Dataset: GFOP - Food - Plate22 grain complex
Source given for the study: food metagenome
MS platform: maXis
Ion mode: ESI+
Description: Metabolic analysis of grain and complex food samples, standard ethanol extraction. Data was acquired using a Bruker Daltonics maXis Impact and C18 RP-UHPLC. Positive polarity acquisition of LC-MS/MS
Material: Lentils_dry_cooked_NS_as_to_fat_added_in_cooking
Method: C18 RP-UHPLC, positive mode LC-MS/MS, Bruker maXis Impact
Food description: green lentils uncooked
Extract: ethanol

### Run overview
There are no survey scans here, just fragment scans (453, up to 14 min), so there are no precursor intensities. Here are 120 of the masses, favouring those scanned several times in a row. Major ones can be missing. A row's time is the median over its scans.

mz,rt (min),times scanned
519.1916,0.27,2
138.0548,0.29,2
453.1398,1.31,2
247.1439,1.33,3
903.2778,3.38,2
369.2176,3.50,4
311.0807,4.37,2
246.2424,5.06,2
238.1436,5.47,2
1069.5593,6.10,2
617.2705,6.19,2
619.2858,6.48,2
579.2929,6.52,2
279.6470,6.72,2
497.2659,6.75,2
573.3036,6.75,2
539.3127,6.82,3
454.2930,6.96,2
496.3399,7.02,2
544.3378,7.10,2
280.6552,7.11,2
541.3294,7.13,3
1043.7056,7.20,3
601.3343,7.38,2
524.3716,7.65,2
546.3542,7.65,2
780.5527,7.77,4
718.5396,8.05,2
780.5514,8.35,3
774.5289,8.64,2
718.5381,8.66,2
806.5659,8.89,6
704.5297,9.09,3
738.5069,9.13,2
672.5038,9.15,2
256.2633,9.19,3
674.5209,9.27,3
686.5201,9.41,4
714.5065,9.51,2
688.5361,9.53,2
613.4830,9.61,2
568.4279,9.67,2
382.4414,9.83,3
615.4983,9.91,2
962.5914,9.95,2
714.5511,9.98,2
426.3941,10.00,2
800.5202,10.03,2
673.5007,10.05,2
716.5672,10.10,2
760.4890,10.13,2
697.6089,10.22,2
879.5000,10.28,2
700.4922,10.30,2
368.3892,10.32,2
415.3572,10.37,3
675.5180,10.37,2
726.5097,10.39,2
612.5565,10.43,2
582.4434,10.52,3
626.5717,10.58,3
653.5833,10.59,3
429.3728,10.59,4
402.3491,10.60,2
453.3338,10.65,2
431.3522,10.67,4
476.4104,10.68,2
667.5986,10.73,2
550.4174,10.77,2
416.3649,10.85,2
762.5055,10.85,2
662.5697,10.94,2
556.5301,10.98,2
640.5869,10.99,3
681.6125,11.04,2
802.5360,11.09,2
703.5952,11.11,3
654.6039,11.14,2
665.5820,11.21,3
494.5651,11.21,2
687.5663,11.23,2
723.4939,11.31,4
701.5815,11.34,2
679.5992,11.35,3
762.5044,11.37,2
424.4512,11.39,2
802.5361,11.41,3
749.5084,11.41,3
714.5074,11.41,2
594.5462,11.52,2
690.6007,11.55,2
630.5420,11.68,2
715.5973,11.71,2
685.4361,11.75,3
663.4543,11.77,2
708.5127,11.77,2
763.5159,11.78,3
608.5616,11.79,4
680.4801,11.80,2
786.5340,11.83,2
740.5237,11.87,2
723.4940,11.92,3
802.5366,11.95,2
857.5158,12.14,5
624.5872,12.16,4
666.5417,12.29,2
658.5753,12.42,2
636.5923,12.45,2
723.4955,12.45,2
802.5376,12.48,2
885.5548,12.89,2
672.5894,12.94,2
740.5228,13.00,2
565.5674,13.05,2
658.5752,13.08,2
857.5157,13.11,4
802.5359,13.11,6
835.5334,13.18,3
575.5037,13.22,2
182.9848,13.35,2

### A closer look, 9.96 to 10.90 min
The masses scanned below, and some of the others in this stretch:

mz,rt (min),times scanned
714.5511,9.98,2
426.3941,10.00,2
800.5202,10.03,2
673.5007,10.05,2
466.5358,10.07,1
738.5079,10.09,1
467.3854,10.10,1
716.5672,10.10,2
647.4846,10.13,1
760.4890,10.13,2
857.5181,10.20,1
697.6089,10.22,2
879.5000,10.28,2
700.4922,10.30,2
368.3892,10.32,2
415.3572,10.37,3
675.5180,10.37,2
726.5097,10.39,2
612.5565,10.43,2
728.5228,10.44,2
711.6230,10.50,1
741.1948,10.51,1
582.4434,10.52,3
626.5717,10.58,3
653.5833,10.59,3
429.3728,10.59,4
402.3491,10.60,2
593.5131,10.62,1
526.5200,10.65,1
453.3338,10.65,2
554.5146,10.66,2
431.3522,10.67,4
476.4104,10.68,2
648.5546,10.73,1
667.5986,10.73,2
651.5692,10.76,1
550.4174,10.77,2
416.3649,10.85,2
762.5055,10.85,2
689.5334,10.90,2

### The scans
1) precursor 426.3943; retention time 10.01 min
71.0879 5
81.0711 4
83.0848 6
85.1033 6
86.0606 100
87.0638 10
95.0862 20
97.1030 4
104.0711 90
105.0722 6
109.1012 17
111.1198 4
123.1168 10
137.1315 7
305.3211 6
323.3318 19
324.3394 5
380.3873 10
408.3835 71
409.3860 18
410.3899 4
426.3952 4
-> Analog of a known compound (CCCCCCCCCCCCCCCCCCCCCC(=O)NC(CO)C(=O)O); mass difference -1.9793, +CH2 -O. Formula C26H51NO3, [M+H]+. The formula is firmer than the structure.
Peak formulas, by exact mass: 83.0848: C6H11+; 86.0606: C4H8NO+; 95.0862: C7H11+; 104.0711: C4H10NO2+; 109.1012: C8H13+; 123.1168: C9H15+; 323.3318: C22H43O+; 408.3835: C26H50NO2+ (H2O lost); 426.3952: C26H52NO3+ (precursor)

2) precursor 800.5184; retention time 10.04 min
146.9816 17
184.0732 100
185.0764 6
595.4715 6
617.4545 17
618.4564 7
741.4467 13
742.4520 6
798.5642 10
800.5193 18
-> The ion is C44H76NNaO8P+.
Peak formulas, by exact mass: 146.9816: C2H5NaO4P+; 741.4467: C41H67NaO8P+ (C3H9N lost); 800.5193: C44H76NNaO8P+ (precursor)

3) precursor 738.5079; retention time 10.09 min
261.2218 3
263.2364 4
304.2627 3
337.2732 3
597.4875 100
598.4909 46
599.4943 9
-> Level 3: PE 36:5 | C41H72NO8P | [M+H]+.
Peak formulas, by exact mass: 263.2364: C18H31O+; 597.4875: C39H65O4+

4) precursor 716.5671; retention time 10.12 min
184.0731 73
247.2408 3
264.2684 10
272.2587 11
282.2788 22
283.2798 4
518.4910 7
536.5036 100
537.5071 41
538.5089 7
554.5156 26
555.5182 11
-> Mass differences fit C6H10O5 to 554.5156, C6H12O6 to 536.5036. No formula scored well. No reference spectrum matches.

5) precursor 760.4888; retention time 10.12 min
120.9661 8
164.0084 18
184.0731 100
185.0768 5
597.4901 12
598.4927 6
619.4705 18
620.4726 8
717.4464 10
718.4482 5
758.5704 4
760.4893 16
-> Appears at about the same time as scan 3, and together they fit one molecule, C41H72NO8P, as [M+H]+ there and [M+Na]+ here. The ion is then C41H72NNaO8P+.
Peak formulas, by exact mass: 164.0084: C2H8NNaO4P+; 597.4901: C39H65O4+; 717.4464: C39H67NaO8P+ (C2H5N lost); 760.4893: C41H72NNaO8P+ (precursor)

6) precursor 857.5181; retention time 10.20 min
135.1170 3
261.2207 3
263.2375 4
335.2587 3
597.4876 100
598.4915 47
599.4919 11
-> Ion C45H78O13P+, likely [M+H]+ of C45H77O13P; structure open. Likely class: Glycerophospholipids.

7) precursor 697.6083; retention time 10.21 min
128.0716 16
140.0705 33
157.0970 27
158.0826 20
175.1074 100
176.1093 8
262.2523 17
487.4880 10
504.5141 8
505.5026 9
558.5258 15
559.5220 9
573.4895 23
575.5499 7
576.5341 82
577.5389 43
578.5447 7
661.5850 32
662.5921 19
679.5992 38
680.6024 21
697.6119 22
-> Best ion formula, uncertain: C41H81N2O6+.
Peak formulas, by exact mass: 128.0716: C6H10NO2+; 140.0705: C7H10NO2+; 157.0970: C7H13N2O2+; 175.1074: C7H15N2O3+; 262.2523: C18H32N+; 487.4880: C34H63O+; 504.5141: C34H66NO+; 575.5499: C37H71N2O2+; 576.5341: C37H70NO3+; 661.5850: C41H77N2O4+ (2 H2O lost); 679.5992: C41H79N2O5+ (H2O lost); 697.6119: C41H81N2O6+ (precursor)

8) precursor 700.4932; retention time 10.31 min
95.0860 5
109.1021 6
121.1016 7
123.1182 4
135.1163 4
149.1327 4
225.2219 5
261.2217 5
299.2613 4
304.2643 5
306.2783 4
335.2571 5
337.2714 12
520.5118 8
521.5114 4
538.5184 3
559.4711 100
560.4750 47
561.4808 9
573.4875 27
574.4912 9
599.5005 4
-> [M+H]+ of PE 33:3, C38H70NO8P (rule-based lipid annotation).
Peak formulas, by exact mass: 95.0860: C7H11+; 109.1021: C8H13+; 121.1016: C9H13+; 135.1163: C10H15+; 149.1327: C11H17+; 225.2219: C15H29O+; 261.2217: C18H29O+; 304.2643: C20H34NO+; 306.2783: C20H36NO+; 335.2571: C21H35O3+; 520.5118: C34H66NO2+; 559.4711: C36H63O4+; 573.4875: C37H65O4+

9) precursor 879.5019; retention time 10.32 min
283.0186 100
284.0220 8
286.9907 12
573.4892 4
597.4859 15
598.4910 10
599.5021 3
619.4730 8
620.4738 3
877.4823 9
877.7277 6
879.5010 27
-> Elutes with scan 6, and together they fit one molecule, C45H77O13P, as [M+H]+ there and [M+Na]+ here. Lipid PI 36:5 (C45H77O13P, [M+Na]+); chains and positions are not fixed.
Peak formulas, by exact mass: 283.0186: C6H13NaO9P+; 573.4892: C37H65O4+; 879.5010: C45H77NaO13P+ (precursor)

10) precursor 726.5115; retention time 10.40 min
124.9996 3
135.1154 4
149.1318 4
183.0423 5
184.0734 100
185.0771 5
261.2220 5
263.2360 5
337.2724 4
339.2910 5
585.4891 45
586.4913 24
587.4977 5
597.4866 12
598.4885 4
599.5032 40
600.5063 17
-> The ion is C40H73NO8P+.
Peak formulas, by exact mass: 183.0423: C5H12O5P+; 184.0734: C5H15NO4P+; 261.2220: C18H29O+; 263.2360: C18H31O+; 337.2724: C21H37O3+; 339.2910: C21H39O3+; 585.4891: C38H65O4+; 599.5032: C39H67O4+

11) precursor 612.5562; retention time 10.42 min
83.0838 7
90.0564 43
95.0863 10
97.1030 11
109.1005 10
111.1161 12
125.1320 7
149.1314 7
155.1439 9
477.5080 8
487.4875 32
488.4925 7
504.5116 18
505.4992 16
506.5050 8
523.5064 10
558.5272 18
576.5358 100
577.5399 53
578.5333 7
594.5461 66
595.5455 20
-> Ion C37H74NO5+, likely [M+H]+ of C37H73NO5; structure open.
Peak formulas, by exact mass: 95.0863: C7H11+; 109.1005: C8H13+; 111.1161: C8H15+; 125.1320: C9H17+; 155.1439: C10H19O+; 487.4875: C34H63O+; 505.4992: C34H65O2+; 523.5064: C34H67O3+ (C3H7NO2 lost); 558.5272: C37H68NO2+ (3 H2O lost); 576.5358: C37H70NO3+ (2 H2O lost); 594.5461: C37H72NO4+ (H2O lost)

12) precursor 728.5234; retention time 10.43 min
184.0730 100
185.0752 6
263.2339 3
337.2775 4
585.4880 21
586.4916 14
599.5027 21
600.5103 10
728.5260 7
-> Fragments are those of a phosphatidylcholine. Mass fits PC 32:3, C40H74NO8P, as [M+H]+.
Peak formulas, by exact mass: 184.0730: C5H15NO4P+; 585.4880: C38H65O4+; 599.5027: C39H67O4+; 600.5103: C35H71NO4P+; 728.5260: C40H75NO8P+ (precursor)

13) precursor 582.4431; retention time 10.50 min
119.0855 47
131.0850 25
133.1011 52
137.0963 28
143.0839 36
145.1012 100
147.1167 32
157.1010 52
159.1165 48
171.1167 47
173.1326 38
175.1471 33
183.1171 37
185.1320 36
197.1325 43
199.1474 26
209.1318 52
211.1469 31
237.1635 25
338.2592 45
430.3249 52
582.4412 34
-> By mass alone: 173.1326 C13H17+, 171.1167 C13H15+, 159.1165 C12H15+, 157.1010 C12H13+, 147.1167 C11H15+, 145.1012 C11H13+, 137.0963 C9H13O+, 133.1011 C10H13+, 131.0850 C10H11+, 119.0855 C9H11+. No formula scored well. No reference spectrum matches.

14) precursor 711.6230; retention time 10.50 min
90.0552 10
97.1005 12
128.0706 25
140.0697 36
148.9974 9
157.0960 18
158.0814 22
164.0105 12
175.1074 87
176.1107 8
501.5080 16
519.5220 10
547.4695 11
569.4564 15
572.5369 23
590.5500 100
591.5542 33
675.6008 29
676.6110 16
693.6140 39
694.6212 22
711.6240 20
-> Mass differences fit H2O to 693.6140, 2 H2O to 675.6008. By mass alone: 158.0814 C7H12NO3+, 97.1005 C7H13+, 90.0552 C3H8NO2+. No formula scored well. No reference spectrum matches.

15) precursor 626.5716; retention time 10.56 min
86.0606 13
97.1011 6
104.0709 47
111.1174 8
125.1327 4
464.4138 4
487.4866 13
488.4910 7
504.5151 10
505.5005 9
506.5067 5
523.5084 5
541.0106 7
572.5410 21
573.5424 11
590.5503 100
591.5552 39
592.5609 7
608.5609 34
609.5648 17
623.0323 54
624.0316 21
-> Ion C38H76NO5+, likely [M+H]+ of C38H75NO5; structure open.
Peak formulas, by exact mass: 86.0606: C4H8NO+; 97.1011: C7H13+; 104.0709: C4H10NO2+; 111.1174: C8H15+; 504.5151: C34H66NO+; 505.5005: C34H65O2+; 523.5084: C34H67O3+; 572.5410: C38H70NO2+ (3 H2O lost); 590.5503: C38H72NO3+ (2 H2O lost); 608.5609: C38H74NO4+ (H2O lost)

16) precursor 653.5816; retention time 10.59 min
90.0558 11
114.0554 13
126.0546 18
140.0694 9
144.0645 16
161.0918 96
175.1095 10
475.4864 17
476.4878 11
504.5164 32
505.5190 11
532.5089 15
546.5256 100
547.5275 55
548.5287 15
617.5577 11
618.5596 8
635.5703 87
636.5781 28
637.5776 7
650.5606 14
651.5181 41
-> Best ion formula, uncertain: C39H77N2O5+.
Peak formulas, by exact mass: 90.0558: C3H8NO2+; 114.0554: C5H8NO2+; 126.0546: C6H8NO2+; 161.0918: C6H13N2O3+; 475.4864: C33H63O+; 504.5164: C34H66NO+; 532.5089: C35H66NO2+; 546.5256: C36H68NO2+; 635.5703: C39H75N2O4+ (H2O lost)

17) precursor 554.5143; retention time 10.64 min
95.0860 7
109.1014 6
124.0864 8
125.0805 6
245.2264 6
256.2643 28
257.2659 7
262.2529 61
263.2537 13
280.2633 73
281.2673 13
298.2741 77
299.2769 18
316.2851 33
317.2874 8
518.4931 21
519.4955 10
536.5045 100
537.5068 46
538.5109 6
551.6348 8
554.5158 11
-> Tentatively the lipid Cer 34:1;O3 (C34H67NO4, [M+H]+).
Peak formulas, by exact mass: 95.0860: C7H11+; 109.1014: C8H13+; 245.2264: C18H29+; 256.2643: C16H34NO+; 262.2529: C18H32N+; 280.2633: C18H34NO+; 298.2741: C18H36NO2+; 316.2851: C18H38NO3+; 518.4931: C34H64NO2+ (2 H2O lost); 536.5045: C34H66NO3+ (H2O lost); 554.5158: C34H68NO4+ (precursor)

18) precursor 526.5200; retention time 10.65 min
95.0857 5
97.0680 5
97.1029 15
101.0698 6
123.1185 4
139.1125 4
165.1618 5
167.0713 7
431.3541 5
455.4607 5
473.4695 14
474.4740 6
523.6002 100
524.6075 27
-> By mass alone: 167.0713 C9H11O3+, 95.0857 C7H11+. No formula scored well. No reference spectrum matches.

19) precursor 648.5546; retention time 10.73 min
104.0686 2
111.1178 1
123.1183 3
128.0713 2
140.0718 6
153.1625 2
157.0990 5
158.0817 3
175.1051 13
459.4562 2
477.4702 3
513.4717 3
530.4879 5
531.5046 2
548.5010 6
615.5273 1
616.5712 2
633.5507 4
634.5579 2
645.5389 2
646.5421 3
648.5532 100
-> Best ion formula, uncertain: C38H75NNaO5+. This ion alone may not settle the call.

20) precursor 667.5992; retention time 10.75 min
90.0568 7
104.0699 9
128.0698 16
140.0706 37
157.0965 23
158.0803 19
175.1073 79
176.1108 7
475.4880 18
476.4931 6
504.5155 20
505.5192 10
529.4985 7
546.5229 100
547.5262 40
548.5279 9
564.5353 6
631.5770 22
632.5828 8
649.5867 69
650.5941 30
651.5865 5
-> Ion C40H79N2O5+, likely [M+H]+ of C40H78N2O5; structure open.
Peak formulas, by exact mass: 104.0699: C4H10NO2+; 128.0698: C6H10NO2+; 140.0706: C7H10NO2+; 157.0965: C7H13N2O2+; 175.1073: C7H15N2O3+; 475.4880: C33H63O+; 504.5155: C34H66NO+; 546.5229: C36H68NO2+; 564.5353: C36H70NO3+; 631.5770: C40H75N2O3+ (2 H2O lost); 649.5867: C40H77N2O4+ (H2O lost)

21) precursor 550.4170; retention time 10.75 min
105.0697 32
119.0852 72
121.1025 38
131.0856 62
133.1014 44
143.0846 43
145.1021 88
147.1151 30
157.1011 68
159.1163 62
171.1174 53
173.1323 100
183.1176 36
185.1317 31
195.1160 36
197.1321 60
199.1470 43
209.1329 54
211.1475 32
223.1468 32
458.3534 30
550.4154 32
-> By mass alone: 173.1323 C13H17+, 171.1174 C13H15+, 159.1163 C12H15+, 157.1011 C12H13+, 145.1021 C11H13+, 133.1014 C10H13+, 131.0856 C10H11+, 119.0852 C9H11+, 105.0697 C8H9+. No formula scored well. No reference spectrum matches.

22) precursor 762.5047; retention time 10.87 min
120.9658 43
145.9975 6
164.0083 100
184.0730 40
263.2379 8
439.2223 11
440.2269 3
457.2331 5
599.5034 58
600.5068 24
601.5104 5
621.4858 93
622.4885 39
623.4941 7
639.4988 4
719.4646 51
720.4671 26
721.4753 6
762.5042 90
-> The ion is C41H74NNaO8P+. Likely class: Glycerophospholipids.
Peak formulas, by exact mass: 145.9975: C2H6NNaO3P+; 164.0083: C2H8NNaO4P+; 263.2379: C18H31O+; 439.2223: C21H37NaO6P+; 621.4858: C39H66NaO4+; 719.4646: C39H69NaO8P+ (C2H5N lost); 720.4671: C39H70NaO8P+•; 721.4753: C39H71NaO8P+ (C2H3N lost); 762.5042: C41H74NNaO8P+ (precursor)

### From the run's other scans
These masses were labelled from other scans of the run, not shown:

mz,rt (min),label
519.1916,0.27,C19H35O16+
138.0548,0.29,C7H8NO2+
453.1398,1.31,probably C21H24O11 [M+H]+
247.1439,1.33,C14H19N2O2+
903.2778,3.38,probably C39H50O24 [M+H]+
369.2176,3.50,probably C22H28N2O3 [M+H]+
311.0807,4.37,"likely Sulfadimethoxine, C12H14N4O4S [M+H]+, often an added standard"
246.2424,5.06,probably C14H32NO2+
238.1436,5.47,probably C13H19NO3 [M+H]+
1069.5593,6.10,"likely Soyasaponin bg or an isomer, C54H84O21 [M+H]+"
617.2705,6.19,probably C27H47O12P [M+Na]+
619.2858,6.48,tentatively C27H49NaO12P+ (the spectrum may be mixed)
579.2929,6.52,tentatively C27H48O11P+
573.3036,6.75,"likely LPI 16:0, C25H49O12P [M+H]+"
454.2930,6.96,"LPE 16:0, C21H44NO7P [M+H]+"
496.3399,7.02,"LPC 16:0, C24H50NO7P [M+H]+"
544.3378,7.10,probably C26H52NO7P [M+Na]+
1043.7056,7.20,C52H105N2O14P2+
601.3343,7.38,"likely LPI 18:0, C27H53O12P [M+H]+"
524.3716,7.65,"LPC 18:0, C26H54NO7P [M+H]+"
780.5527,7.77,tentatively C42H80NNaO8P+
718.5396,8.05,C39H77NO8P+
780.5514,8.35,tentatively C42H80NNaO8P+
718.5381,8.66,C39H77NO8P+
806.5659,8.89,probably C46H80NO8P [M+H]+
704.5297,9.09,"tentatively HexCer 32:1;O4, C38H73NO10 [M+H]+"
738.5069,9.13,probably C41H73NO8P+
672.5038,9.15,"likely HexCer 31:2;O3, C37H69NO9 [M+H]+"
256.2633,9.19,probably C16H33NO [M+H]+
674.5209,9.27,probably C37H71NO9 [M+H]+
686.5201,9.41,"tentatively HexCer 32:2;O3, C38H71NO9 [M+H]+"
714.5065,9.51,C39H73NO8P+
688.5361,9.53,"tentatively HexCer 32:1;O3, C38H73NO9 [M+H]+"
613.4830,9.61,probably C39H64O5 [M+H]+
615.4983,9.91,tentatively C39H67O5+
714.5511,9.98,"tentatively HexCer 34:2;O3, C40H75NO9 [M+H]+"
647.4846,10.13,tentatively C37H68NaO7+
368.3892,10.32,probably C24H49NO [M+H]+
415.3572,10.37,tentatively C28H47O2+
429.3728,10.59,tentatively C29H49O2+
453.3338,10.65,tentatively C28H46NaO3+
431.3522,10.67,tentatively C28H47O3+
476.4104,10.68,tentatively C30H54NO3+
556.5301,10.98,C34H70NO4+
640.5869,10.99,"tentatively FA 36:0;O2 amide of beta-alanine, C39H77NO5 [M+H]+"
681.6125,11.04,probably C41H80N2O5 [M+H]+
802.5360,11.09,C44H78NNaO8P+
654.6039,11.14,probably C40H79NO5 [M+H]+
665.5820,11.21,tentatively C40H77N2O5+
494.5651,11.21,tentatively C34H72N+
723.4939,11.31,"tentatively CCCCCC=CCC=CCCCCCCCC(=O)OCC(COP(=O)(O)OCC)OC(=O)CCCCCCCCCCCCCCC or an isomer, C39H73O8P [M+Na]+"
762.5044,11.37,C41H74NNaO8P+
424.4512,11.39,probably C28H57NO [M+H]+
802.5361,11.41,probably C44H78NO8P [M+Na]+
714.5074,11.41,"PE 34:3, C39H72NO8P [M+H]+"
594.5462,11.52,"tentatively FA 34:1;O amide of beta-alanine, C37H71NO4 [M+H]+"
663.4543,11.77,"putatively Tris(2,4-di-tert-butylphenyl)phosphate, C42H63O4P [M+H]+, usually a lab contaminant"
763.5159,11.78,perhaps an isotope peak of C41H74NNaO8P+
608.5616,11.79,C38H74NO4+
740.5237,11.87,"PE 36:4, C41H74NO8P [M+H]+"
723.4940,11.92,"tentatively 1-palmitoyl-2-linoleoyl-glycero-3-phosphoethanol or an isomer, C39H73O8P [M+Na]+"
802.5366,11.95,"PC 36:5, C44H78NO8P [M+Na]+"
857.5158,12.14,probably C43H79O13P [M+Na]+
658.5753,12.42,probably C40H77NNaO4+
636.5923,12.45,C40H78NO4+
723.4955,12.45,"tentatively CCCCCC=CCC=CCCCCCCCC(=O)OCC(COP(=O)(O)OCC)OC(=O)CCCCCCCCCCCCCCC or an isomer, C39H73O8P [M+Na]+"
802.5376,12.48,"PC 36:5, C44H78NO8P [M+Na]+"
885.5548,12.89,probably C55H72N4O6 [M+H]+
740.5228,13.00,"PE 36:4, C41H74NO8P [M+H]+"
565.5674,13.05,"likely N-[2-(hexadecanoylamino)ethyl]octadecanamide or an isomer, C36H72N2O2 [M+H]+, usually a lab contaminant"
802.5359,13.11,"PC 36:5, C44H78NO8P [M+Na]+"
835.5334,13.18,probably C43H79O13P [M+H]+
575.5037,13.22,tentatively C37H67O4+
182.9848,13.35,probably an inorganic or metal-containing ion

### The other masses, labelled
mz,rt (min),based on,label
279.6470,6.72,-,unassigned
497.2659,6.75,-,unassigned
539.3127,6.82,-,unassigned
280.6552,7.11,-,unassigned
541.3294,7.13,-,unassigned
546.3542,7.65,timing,probably [M+Na]+ of the molecule that gives 524.3716 (LPC 18:0)
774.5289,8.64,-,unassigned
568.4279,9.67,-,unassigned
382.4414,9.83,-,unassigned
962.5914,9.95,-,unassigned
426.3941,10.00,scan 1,probably C26H51NO3 [M+H]+
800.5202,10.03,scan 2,C44H76NNaO8P+
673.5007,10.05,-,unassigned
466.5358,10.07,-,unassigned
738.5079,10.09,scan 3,"PE 36:5, C41H72NO8P [M+H]+"
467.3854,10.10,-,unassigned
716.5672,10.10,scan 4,unassigned
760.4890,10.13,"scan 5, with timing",probably [M+Na]+ of the molecule that gives 738.5079 (PE 36:5)
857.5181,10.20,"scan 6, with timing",probably [M+H]+ of the molecule that gives 879.5000 (PI 36:5)
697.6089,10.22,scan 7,tentatively C41H81N2O6+
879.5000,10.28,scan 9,"PI 36:5, C45H77O13P [M+Na]+"
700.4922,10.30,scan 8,"PE 33:3, C38H70NO8P [M+H]+"
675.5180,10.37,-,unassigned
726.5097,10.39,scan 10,C40H73NO8P+
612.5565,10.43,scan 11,probably C37H73NO5 [M+H]+
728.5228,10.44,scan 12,"PC 32:3, C40H74NO8P [M+H]+"
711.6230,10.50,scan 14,unassigned
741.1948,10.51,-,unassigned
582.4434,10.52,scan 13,unassigned
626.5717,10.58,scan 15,probably C38H75NO5 [M+H]+
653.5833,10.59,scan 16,tentatively C39H77N2O5+
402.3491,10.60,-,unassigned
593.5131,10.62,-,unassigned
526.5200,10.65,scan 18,unassigned
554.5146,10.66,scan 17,"tentatively Cer 34:1;O3, C34H67NO4 [M+H]+"
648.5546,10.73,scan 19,tentatively C38H75NNaO5+
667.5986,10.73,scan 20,probably C40H78N2O5 [M+H]+
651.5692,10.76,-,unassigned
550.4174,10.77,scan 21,unassigned
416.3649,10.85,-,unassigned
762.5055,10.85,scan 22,C41H74NNaO8P+
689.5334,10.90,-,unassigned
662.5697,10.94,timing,probably [M+Na]+ of the molecule that gives 640.5869 (tentatively FA 36:0;O2 amide of beta-alanine)
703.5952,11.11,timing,probably [M+Na]+ of the molecule that gives 681.6125 (C41H80N2O5)
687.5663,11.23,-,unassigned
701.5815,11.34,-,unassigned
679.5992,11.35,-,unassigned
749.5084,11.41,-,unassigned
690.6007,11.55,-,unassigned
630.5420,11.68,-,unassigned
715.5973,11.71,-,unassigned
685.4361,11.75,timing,"probably [M+Na]+ of the molecule that gives 663.4543 (putatively Tris(2,4-di-tert-butylphenyl)phosphate), usually a lab contaminant"
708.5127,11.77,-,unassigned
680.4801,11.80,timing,"probably [M+NH4]+ of the molecule that gives 663.4543 (putatively Tris(2,4-di-tert-butylphenyl)phosphate), usually a lab contaminant"
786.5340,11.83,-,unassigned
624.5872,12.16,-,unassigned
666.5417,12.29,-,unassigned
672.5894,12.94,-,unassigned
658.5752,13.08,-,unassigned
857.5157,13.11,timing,probably [M+Na]+ of the molecule that gives 835.5334 (C43H79O13P)

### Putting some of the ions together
- At 7.65 min, 2 masses probably come from one molecule, LPC 18:0 (C26H54NO7P): 524.3716 [M+H]+ and 546.3542 [M+Na]+.
- At 10.09 min, 2 masses probably come from one molecule, PE 36:5 (C41H72NO8P): 738.5079 [M+H]+ and 760.4890 [M+Na]+.
- At 10.28 min, 2 masses probably come from one molecule, PI 36:5 (C45H77O13P): 879.5000 [M+Na]+ and 857.5181 [M+H]+.
- At 10.99 min, 2 masses probably come from one molecule, tentatively FA 36:0;O2 amide of beta-alanine (C39H77NO5): 640.5869 [M+H]+ and 662.5697 [M+Na]+.
- At 11.04 min, 2 masses probably come from one molecule, C41H80N2O5: 681.6125 [M+H]+ and 703.5952 [M+Na]+.
- At 11.77 min, 3 masses probably come from one molecule, putatively Tris(2,4-di-tert-butylphenyl)phosphate (C42H63O4P), usually a lab contaminant: 663.4543 [M+H]+, 685.4361 [M+Na]+ and 680.4801 [M+NH4]+.
- At 13.18 min, 2 masses probably come from one molecule, C43H79O13P: 835.5334 [M+H]+ and 857.5157 [M+Na]+.